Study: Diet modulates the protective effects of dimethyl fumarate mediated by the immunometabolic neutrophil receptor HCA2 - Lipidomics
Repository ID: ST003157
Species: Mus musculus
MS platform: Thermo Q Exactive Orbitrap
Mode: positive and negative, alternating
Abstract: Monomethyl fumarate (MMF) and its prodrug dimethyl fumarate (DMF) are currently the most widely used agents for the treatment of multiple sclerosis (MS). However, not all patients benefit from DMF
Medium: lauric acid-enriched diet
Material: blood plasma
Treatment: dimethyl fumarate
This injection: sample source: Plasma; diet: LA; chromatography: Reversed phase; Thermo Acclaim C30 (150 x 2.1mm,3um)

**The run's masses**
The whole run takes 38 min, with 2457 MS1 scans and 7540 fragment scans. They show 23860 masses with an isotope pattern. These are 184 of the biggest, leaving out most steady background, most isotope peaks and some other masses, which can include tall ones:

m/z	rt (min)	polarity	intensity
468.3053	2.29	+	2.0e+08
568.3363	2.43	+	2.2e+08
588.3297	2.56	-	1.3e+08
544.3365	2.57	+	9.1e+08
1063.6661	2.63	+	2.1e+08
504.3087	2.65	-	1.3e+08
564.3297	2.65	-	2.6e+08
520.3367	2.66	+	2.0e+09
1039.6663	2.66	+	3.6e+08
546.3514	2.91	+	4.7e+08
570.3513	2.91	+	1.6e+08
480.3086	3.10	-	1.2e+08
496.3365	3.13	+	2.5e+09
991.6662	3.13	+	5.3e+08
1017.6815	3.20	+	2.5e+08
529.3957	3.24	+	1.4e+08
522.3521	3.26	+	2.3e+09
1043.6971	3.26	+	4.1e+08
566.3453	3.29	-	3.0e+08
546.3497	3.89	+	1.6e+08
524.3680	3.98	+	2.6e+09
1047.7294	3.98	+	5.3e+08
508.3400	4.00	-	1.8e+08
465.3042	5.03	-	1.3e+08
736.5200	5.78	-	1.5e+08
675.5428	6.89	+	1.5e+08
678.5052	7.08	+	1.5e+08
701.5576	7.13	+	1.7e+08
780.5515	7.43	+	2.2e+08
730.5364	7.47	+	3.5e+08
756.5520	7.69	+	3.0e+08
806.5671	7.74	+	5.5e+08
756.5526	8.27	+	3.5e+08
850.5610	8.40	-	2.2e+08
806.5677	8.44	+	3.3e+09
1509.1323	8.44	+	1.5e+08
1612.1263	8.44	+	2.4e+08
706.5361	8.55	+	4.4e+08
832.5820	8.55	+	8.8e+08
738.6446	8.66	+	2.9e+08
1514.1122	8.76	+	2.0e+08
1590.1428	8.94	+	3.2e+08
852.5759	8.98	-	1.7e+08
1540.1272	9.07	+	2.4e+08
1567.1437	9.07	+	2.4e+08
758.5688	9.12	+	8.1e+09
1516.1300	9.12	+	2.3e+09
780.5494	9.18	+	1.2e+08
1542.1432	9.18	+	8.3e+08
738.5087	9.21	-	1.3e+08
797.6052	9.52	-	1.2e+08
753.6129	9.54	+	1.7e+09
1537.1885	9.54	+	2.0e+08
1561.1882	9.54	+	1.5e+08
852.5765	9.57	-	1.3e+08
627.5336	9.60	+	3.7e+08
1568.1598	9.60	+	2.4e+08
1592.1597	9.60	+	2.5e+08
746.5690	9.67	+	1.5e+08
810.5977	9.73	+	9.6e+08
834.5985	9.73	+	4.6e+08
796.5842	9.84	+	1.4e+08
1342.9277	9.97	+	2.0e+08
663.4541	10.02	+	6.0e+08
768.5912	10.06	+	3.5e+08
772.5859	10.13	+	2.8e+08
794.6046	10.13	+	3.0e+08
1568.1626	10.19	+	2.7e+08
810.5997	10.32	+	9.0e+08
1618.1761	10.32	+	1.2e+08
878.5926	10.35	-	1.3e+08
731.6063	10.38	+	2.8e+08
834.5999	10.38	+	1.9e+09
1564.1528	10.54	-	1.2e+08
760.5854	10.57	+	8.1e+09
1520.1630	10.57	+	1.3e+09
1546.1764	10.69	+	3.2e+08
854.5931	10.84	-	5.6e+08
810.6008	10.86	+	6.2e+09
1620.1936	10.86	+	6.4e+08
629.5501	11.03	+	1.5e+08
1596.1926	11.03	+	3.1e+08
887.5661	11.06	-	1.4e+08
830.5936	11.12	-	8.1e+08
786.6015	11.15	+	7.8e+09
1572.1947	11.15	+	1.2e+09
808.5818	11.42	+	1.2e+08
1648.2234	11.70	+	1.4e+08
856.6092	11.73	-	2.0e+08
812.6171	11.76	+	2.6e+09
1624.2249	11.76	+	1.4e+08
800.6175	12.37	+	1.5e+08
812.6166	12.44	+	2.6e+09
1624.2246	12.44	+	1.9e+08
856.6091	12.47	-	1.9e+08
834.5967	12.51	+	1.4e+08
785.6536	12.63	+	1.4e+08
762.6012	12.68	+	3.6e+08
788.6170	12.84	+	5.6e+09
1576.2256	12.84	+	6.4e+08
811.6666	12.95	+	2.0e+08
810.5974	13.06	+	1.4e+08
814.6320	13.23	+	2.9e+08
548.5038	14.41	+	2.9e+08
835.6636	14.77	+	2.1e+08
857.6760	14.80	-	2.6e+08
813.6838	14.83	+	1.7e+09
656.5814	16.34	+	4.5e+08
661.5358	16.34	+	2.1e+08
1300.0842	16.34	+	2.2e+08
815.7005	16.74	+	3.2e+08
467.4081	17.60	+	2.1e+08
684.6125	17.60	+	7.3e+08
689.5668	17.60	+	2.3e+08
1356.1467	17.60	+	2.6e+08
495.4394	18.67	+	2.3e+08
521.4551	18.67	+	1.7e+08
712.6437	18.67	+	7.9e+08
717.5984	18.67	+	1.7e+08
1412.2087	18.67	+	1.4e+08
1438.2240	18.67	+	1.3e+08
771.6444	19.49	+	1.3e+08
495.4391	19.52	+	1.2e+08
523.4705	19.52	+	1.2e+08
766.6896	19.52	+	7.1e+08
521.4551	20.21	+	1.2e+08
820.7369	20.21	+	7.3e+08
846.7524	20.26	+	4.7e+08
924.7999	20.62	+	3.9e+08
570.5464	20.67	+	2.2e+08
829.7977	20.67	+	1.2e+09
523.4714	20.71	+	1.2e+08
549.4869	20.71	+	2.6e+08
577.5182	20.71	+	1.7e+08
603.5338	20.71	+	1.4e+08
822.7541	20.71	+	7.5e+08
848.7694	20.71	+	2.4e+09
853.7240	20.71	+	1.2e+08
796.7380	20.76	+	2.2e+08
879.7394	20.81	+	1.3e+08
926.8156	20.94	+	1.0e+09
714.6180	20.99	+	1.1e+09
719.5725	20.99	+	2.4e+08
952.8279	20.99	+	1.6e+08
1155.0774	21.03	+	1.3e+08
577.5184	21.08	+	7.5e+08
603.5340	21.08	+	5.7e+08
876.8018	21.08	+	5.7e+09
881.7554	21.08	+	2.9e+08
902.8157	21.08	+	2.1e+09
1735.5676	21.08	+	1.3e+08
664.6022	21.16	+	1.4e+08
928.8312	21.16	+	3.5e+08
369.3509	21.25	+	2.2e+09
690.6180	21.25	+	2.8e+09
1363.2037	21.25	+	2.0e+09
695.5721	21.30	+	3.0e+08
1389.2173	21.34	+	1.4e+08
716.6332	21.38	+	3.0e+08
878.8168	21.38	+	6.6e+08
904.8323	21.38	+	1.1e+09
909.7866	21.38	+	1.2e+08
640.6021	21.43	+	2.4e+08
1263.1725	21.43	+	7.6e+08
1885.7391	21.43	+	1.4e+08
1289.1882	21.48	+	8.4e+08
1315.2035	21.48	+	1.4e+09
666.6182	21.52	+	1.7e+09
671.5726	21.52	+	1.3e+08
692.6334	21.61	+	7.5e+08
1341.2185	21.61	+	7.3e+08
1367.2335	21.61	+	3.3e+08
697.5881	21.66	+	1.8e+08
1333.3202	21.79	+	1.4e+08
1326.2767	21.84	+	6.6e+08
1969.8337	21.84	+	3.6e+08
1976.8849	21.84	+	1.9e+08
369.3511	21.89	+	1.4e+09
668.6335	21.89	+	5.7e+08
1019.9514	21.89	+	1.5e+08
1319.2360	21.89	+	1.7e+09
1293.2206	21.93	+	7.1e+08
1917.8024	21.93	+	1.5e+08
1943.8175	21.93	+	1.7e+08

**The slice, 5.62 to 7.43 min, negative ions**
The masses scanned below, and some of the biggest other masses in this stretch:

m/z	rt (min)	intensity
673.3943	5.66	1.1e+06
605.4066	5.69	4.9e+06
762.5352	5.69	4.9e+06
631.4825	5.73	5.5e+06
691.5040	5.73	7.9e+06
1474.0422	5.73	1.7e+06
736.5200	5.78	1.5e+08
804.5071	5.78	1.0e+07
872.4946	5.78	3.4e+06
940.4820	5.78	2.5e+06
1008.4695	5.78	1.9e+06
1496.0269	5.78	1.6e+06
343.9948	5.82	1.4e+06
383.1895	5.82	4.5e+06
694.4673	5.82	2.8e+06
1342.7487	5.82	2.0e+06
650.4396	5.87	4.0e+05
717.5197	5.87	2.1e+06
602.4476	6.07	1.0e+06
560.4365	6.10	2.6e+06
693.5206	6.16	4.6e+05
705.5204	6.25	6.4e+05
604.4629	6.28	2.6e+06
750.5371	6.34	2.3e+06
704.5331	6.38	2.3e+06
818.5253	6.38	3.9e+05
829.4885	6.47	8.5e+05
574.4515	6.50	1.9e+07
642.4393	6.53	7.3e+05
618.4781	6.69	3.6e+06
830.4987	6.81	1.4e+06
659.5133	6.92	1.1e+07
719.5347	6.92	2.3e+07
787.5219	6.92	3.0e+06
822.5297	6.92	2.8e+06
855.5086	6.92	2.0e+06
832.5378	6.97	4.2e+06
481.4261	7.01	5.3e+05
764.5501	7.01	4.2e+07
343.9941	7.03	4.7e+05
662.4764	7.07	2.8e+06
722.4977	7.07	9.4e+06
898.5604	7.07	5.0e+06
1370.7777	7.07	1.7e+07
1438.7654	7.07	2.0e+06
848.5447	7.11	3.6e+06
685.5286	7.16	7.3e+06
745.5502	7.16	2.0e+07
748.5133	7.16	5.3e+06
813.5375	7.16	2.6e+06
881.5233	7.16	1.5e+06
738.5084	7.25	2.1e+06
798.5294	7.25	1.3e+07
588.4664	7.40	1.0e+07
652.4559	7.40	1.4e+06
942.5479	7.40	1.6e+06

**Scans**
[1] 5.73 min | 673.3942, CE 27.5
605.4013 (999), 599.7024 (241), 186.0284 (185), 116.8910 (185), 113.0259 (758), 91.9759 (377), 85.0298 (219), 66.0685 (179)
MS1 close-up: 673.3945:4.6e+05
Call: C36H58NaO10-; most likely C35H58O8 as [M-H+HCOONa]-. No structure assigned. This ion alone may not settle the call. Confidence 0.91.
Peak assignments:
  85.0298 = C4H5O2-
  113.0259 = C5H5O3-

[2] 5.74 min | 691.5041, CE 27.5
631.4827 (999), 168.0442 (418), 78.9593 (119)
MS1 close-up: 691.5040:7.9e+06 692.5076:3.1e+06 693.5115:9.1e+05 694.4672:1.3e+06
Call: Lipid SM 30:1;O2 (C35H71N2O6P, [M+HCOO]-); chains and positions are not fixed. Confidence 0.97.
Peak assignments:
  78.9593 = O3P-
  168.0442 = C4H11NO4P-
  631.4827 = C34H68N2O6P- (loss of C2H4O2)

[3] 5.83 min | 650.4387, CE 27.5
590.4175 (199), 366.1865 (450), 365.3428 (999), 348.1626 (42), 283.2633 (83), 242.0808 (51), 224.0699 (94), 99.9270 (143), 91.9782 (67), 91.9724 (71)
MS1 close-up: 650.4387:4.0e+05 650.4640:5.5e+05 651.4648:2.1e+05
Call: A weak lead: LPC 24:1, C32H64NO7P, [M+HCOO]-. Confidence 0.54. The spectrum may be mixed.
Peak assignments:
  224.0699 = C7H15NO5P-
  242.0808 = C7H17NO6P-
  283.2633 = C18H35O2-
  365.3428 = C24H45O2-
  590.4175 = C31H61NO7P- (loss of C2H4O2)

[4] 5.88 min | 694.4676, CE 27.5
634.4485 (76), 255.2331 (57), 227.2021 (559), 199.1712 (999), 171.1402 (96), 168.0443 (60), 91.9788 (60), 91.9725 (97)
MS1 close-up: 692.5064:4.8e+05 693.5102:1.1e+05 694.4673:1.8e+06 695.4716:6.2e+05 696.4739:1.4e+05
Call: phosphatidylcholine; PC 12:0_14:0; C34H68NO8P; [M+HCOO]-. The spectrum gives chain length, not branching or attachment site.
Peak assignments:
  168.0443 = C4H11NO4P-
  171.1402 = C10H19O2-
  199.1712 = C12H23O2-
  227.2021 = C14H27O2-
  255.2331 = C16H31O2-
  634.4485 = C33H65NO8P- (loss of C2H4O2)

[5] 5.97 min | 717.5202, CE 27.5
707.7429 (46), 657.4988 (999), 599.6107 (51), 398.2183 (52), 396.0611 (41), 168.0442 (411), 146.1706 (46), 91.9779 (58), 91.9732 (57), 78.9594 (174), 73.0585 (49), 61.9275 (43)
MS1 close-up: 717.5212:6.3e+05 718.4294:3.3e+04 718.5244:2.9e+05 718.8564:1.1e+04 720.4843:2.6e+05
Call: Lipid: SM 32:2;O2 (C37H73N2O6P, [M+HCOO]-).
Peak assignments:
  78.9594 = O3P-
  168.0442 = C4H11NO4P-
  657.4988 = C36H70N2O6P- (loss of C2H4O2)

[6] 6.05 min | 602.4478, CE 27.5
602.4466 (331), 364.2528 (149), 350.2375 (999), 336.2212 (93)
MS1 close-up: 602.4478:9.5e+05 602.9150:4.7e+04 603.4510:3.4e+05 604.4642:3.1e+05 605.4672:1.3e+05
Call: C33H64NO6S-; most likely C33H65NO6S as [M-H]-. No structure assigned. Confidence 0.92. Likely class: Fatty Acyls.
Peak assignments:
  336.2212 = C16H34NO4S-
  350.2375 = C17H36NO4S-
  364.2528 = C18H38NO4S-
  602.4466 = C33H64NO6S- precursor

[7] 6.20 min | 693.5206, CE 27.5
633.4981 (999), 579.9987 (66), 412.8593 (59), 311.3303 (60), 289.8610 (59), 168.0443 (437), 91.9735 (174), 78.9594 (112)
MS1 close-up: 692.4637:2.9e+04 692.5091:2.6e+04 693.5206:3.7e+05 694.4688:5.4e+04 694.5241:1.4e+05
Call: Level 3: SM 30:0;O2 | C35H73N2O6P | [M+HCOO]-.
Peak assignments:
  78.9594 = O3P-
  168.0443 = C4H11NO4P-
  311.3303 = C21H43O-
  633.4981 = C34H70N2O6P- (loss of C2H4O2)

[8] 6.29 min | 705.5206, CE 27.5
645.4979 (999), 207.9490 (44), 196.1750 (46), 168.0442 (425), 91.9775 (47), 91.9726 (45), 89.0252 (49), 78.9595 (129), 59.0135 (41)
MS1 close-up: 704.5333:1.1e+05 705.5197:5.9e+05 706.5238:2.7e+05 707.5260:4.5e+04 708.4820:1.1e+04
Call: SM 31:1;O2, C36H73N2O6P, [M+HCOO]-; sphingomyelin by its class-specific fragments.
Peak assignments:
  59.0135 = C2H3O2-
  78.9595 = O3P-
  89.0252 = C3H5O3-
  168.0442 = C4H11NO4P-
  645.4979 = C35H70N2O6P- (loss of C2H4O2)

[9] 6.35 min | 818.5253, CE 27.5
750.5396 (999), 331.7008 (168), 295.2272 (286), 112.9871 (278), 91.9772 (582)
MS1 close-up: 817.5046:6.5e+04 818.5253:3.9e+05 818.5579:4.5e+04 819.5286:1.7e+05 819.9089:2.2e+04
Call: Ion formula probably C40H75F3NO12-. This ion alone may not settle the call. Confidence 0.82.

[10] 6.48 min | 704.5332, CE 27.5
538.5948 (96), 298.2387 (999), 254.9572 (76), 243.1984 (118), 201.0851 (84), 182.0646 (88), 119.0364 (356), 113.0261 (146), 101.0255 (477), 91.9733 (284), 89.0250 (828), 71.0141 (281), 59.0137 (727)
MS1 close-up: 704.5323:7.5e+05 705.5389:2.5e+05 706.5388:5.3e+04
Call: C38H74NO10-; most likely C38H75NO10 as [M-H]-. No structure assigned. Confidence 0.92.
Peak assignments:
  59.0137 = C2H3O2-
  71.0141 = C3H3O2-
  89.0250 = C3H5O3-
  101.0255 = C4H5O3-
  113.0261 = C5H5O3-
  119.0364 = C4H7O4-
  243.1984 = C14H27O3-
  298.2387 = C17H32NO3-

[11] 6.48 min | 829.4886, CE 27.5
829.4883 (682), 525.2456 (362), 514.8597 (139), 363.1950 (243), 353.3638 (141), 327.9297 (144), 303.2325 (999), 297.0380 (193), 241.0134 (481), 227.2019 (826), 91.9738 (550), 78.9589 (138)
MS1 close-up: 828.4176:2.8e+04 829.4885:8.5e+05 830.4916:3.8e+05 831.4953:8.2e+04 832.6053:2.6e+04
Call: Fragments are those of a phosphatidylinositol. Mass fits PI 14:0_20:4, C43H75O13P, as [M-H]-.
Peak assignments:
  78.9589 = O3P-
  227.2019 = C14H27O2-
  303.2325 = C20H31O2-
  525.2456 = C23H42O11P-
  829.4883 = C43H74O13P- precursor

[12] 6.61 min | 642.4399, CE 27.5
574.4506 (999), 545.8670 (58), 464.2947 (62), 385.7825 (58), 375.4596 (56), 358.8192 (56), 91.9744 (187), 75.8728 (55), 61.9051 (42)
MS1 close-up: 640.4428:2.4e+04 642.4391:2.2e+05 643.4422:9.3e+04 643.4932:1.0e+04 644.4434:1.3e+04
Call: Tentative formulas, best first: C38H60NO7- 0.13. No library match.

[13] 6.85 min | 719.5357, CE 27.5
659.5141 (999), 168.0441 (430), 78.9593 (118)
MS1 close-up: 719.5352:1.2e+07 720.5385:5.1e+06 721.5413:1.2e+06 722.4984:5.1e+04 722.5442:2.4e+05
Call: Level 3: SM 32:1;O2 | C37H75N2O6P | [M+HCOO]-.
Peak assignments:
  78.9593 = O3P-
  168.0441 = C4H11NO4P-
  659.5141 = C36H72N2O6P- (loss of C2H4O2)

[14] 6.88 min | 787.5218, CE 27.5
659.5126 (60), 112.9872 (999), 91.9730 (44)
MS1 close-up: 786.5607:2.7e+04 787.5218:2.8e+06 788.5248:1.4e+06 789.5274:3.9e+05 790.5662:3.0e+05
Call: Appears at about the same time as scan 13, and together they fit one molecule, C37H75N2O6P, as [M+HCOO]- there and [M+HCOO+HCOONa]- here. The ion is then C39H77N2NaO10P-.

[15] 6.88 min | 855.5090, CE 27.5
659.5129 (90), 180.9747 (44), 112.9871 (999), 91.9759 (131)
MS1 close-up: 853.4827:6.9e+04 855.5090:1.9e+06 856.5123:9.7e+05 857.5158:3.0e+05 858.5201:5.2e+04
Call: Likely the lipid PI 36:5 (C45H77O13P, [M-H]-). This scan alone may not settle the call. Confidence 0.72.
Peak assignments:
  112.9871 = C4HO4-
  659.5129 = C37H71O9-

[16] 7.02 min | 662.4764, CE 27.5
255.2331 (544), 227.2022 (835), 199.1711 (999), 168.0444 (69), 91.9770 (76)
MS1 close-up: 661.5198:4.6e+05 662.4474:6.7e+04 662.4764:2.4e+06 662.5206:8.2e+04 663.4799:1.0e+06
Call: Composition C35H69NO8P-; not identified further. Confidence 0.99. Likely class: Glycerophospholipids.
Peak assignments:
  168.0444 = C4H11NO4P-
  199.1711 = C12H23O2-
  227.2022 = C14H27O2-
  255.2331 = C16H31O2-

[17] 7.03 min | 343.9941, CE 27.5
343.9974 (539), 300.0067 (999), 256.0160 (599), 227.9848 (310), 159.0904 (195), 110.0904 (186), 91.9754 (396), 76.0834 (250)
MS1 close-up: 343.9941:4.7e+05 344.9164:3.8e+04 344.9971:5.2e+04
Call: Mass differences fit CO2 to 300.0067. No confident formula. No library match.

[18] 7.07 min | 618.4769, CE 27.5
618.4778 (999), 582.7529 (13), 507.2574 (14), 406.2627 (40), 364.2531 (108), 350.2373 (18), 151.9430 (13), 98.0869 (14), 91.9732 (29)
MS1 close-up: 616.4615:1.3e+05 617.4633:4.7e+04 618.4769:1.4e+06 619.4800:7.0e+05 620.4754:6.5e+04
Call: Tentative formulas, best first: C34H68NO6S- 0.54; C37H64NO6- 0.10. Under C34H68NO6S-: assigned ions: 406.2627 C20H40NO5S-, 364.2531 C18H38NO4S-, 350.2373 C17H36NO4S-. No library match.

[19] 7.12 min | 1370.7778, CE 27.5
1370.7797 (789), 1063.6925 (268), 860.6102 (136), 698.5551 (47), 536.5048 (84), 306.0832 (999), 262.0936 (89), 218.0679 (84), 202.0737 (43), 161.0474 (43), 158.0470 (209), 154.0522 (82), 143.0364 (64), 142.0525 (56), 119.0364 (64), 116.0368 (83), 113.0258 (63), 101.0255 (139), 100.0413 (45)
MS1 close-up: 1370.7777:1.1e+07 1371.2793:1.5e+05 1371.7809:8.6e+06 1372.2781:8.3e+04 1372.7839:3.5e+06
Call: Tentatively CCCCCCCCCCCCCC=CC(O)C(COC1OC(CO)C(OC2OC(CO)C(OC3OC(CO)C(O)C(O)C3NC(C)=O)C(OC3(C(=O)O)CC(O)C(NC(=O)CO)C(C(O)C(O)CO)O3)C2O)C(O)C1O)NC(=O)CCCCCCCCCCCCCCC or a related isomer (C65H117N3O27, [M-H]-). Confidence 0.52. Likely class: Sphingolipids.
Possible structures for C65H117N3O27 [M-H]- (probability):
  CCCCCCCCCCCCCC=CC(O)C(COC1OC(CO)C(OC2OC(CO)C(OC3OC(CO)C(O)C(O)C3NC(C)=O)C(OC3(C(=O)O)CC(O)C(NC(=O)CO)C(C(O)C(O)CO)O3)C2O)C(O)C1O)NC(=O)CCCCCCCCCCCCCCC 0.41
  GM2 t18:0/16:1, CCCCCCC=CCCCCCCCC(=O)NC(COC1OC(CO)C(OC2OC(CO)C(OC3OC(CO)C(O)C(O)C3NC(C)=O)C(OC3(C(=O)O)CC(O)C(NC(C)=O)C(C(O)C(O)CO)O3)C2O)C(O)C1O)C(O)C(O)CCCCCCCCCCCCCC 0.08
  other 0.51
Peak assignments:
  100.0413 = C4H6NO2-
  101.0255 = C4H5O3-
  113.0258 = C5H5O3-
  116.0368 = C4H6NO3-
  119.0364 = C4H7O4-
  142.0525 = C6H8NO3-
  143.0364 = C6H7O4-
  154.0522 = C7H8NO3-
  158.0470 = C6H8NO4-
  161.0474 = C6H9O5-
  202.0737 = C8H12NO5-
  218.0679 = C8H12NO6-
  262.0936 = C10H16NO7-
  306.0832 = C11H16NO9-
  1370.7797 = C65H116N3O27- precursor

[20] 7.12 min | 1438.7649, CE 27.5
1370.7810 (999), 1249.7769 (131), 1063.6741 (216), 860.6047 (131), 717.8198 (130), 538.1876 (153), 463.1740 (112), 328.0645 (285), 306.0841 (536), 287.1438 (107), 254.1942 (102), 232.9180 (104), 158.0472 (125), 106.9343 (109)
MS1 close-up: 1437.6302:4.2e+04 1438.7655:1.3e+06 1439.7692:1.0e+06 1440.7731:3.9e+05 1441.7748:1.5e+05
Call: Elutes with scan 19, and together they fit one molecule, C65H117N3O27, as [M-H]- there and [M-H+HCOONa]- here. Tentatively CCCCCCCCCCCCCC=CC(O)C(COC1OC(CO)C(OC2OC(CO)C(OC3OC(CO)C(O)C(O)C3NC(C)=O)C(OC3(C(=O)O)CC(O)C(NC(=O)CO)C(C(O)C(O)CO)O3)C2O)C(O)C1O)NC(=O)CCCCCCCCCCCCCCC or a related isomer (C65H117N3O27, [M-H+HCOONa]-). Confidence 0.52. Likely class: Sphingolipids. This ion alone may not settle the call.
Peak assignments:
  158.0472 = C6H8NO4-
  254.1942 = C18H24N-

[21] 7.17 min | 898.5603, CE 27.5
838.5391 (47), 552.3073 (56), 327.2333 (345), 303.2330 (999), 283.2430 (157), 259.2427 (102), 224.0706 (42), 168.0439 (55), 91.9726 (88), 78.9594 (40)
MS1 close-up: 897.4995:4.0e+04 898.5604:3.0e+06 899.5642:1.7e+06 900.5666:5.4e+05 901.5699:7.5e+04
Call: Lipid: PC 20:4_22:6 (C50H80NO8P, [M+HCOO]-). Double-bond positions are not determined.
Peak assignments:
  78.9594 = O3P-
  168.0439 = C4H11NO4P-
  259.2427 = C19H31-
  283.2430 = C21H31-
  303.2330 = C20H31O2-
  838.5391 = C49H77NO8P- (loss of C2H4O2)

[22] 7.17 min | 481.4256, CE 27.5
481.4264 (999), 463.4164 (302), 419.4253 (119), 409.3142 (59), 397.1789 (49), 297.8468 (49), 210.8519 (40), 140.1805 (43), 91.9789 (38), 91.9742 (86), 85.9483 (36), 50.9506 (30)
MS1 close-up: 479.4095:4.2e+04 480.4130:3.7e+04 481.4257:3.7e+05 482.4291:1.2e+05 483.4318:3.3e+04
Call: C30H57O4-; most likely C30H58O4 as [M-H]-. No structure assigned. Confidence 0.95. Likely class: Fatty Acyls.
Peak assignments:
  419.4253 = C29H55O- (loss of CH2O3)
  463.4164 = C30H55O3- (loss of H2O)
  481.4264 = C30H57O4- precursor

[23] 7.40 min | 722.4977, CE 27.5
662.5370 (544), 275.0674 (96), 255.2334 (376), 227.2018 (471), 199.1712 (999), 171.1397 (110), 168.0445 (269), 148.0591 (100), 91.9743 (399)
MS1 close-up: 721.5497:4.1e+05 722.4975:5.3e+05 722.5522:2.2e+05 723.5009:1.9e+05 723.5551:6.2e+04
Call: C37H73NO10P-; most likely C36H72NO8P as [M+HCOO]-. No structure assigned. Confidence 0.93. Likely class: Glycerophospholipids.
Peak assignments:
  171.1397 = C10H19O2-
  199.1712 = C12H23O2-
  227.2018 = C14H27O2-
  255.2334 = C16H31O2-
  275.0674 = C11H16O6P-

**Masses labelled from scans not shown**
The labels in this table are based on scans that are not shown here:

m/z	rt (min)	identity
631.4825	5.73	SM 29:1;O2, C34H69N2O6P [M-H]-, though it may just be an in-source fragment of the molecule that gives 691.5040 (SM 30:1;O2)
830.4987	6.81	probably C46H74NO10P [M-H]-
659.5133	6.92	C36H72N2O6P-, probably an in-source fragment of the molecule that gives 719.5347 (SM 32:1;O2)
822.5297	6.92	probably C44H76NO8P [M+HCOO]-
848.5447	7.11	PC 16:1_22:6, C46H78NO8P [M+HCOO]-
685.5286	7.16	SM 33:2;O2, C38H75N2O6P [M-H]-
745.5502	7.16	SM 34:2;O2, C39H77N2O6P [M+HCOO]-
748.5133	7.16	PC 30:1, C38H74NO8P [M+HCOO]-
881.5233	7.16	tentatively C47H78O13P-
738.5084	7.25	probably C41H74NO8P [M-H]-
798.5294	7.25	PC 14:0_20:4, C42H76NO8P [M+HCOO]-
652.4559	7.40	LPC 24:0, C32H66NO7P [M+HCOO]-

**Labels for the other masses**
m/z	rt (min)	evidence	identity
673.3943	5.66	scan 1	probably C35H58O8 [M-H+HCOONa]-
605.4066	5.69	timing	probably [M-H]- of the molecule that gives 673.3943 (C35H58O8)
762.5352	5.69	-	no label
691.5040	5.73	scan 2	SM 30:1;O2, C35H71N2O6P [M+HCOO]-
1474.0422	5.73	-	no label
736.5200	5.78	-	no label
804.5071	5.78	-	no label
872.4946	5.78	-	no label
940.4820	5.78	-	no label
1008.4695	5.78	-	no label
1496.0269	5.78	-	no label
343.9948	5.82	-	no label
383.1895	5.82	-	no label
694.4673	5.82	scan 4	PC 12:0_14:0, C34H68NO8P [M+HCOO]-
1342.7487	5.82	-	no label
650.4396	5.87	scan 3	tentatively LPC 24:1, C32H64NO7P [M+HCOO]- (the spectrum may be mixed)
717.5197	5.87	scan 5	SM 32:2;O2, C37H73N2O6P [M+HCOO]-
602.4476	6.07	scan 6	probably C33H65NO6S [M-H]-
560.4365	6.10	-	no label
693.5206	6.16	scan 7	SM 30:0;O2, C35H73N2O6P [M+HCOO]-
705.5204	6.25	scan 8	SM 31:1;O2, C36H73N2O6P [M+HCOO]-
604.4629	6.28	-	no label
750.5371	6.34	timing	probably [M+HCOO]- of the molecule that gives 704.5331 (C38H75NO10)
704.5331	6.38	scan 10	probably C38H75NO10 [M-H]-
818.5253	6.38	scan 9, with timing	probably [M+CF3COO]- of the molecule that gives 704.5331 (C38H75NO10)
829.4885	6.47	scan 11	PI 14:0_20:4, C43H75O13P [M-H]-
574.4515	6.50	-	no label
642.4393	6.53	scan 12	no label
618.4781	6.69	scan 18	no label
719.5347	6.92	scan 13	SM 32:1;O2, C37H75N2O6P [M+HCOO]-
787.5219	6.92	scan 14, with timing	probably [M+HCOO+HCOONa]- of the molecule that gives 719.5347 (SM 32:1;O2)
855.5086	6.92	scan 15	likely PI 36:5, C45H77O13P [M-H]-
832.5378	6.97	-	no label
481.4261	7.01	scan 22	probably C30H58O4 [M-H]-
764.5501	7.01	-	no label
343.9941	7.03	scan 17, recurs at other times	no label (perhaps background, or a peak's tail)
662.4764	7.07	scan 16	C35H69NO8P-
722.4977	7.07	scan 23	probably C36H72NO8P [M+HCOO]-
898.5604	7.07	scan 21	PC 20:4_22:6, C50H80NO8P [M+HCOO]-
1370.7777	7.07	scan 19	tentatively CCCCCCCCCCCCCC=CC(O)C(COC1OC(CO)C(OC2OC(CO)C(OC3OC(CO)C(O)C(O)C3NC(C)=O)C(OC3(C(=O)O)CC(O)C(NC(=O)CO)C(C(O)C(O)CO)O3)C2O)C(O)C1O)NC(=O)CCCCCCCCCCCCCCC or an isomer, C65H117N3O27 [M-H]-
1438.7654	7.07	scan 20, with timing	probably [M-H+HCOONa]- of the molecule that gives 1370.7777 (C65H117N3O27)
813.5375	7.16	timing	probably [M+HCOO+HCOONa]- of the molecule that gives 745.5502 (SM 34:2;O2)
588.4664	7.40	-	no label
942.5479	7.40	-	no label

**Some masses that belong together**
- At 5.66 min, 2 masses probably come from one molecule, C35H58O8: 673.3943 [M-H+HCOONa]- and 605.4066 [M-H]-.
- At 6.38 min, 3 masses probably come from one molecule, C38H75NO10: 704.5331 [M-H]-, 750.5371 [M+HCOO]- and 818.5253 [M+CF3COO]-.
- At 6.92 min, 3 masses probably come from one molecule, SM 32:1;O2 (C37H75N2O6P): 719.5347 [M+HCOO]-, 787.5219 [M+HCOO+HCOONa]- and 659.5133 fragment.
- At 7.07 min, 2 masses probably come from one molecule, tentatively CCCCCCCCCCCCCC=CC(O)C(COC1OC(CO)C(OC2OC(CO)C(OC3OC(CO)C(O)C(O)C3NC(C)=O)C(OC3(C(=O)O)CC(O)C(NC(=O)CO)C(C(O)C(O)CO)O3)C2O)C(O)C1O)NC(=O)CCCCCCCCCCCCCCC or an isomer (C65H117N3O27): 1370.7777 [M-H]- and 1438.7654 [M-H+HCOONa]-.
- At 7.16 min, 2 masses probably come from one molecule, SM 34:2;O2 (C39H77N2O6P): 745.5502 [M+HCOO]- and 813.5375 [M+HCOO+HCOONa]-.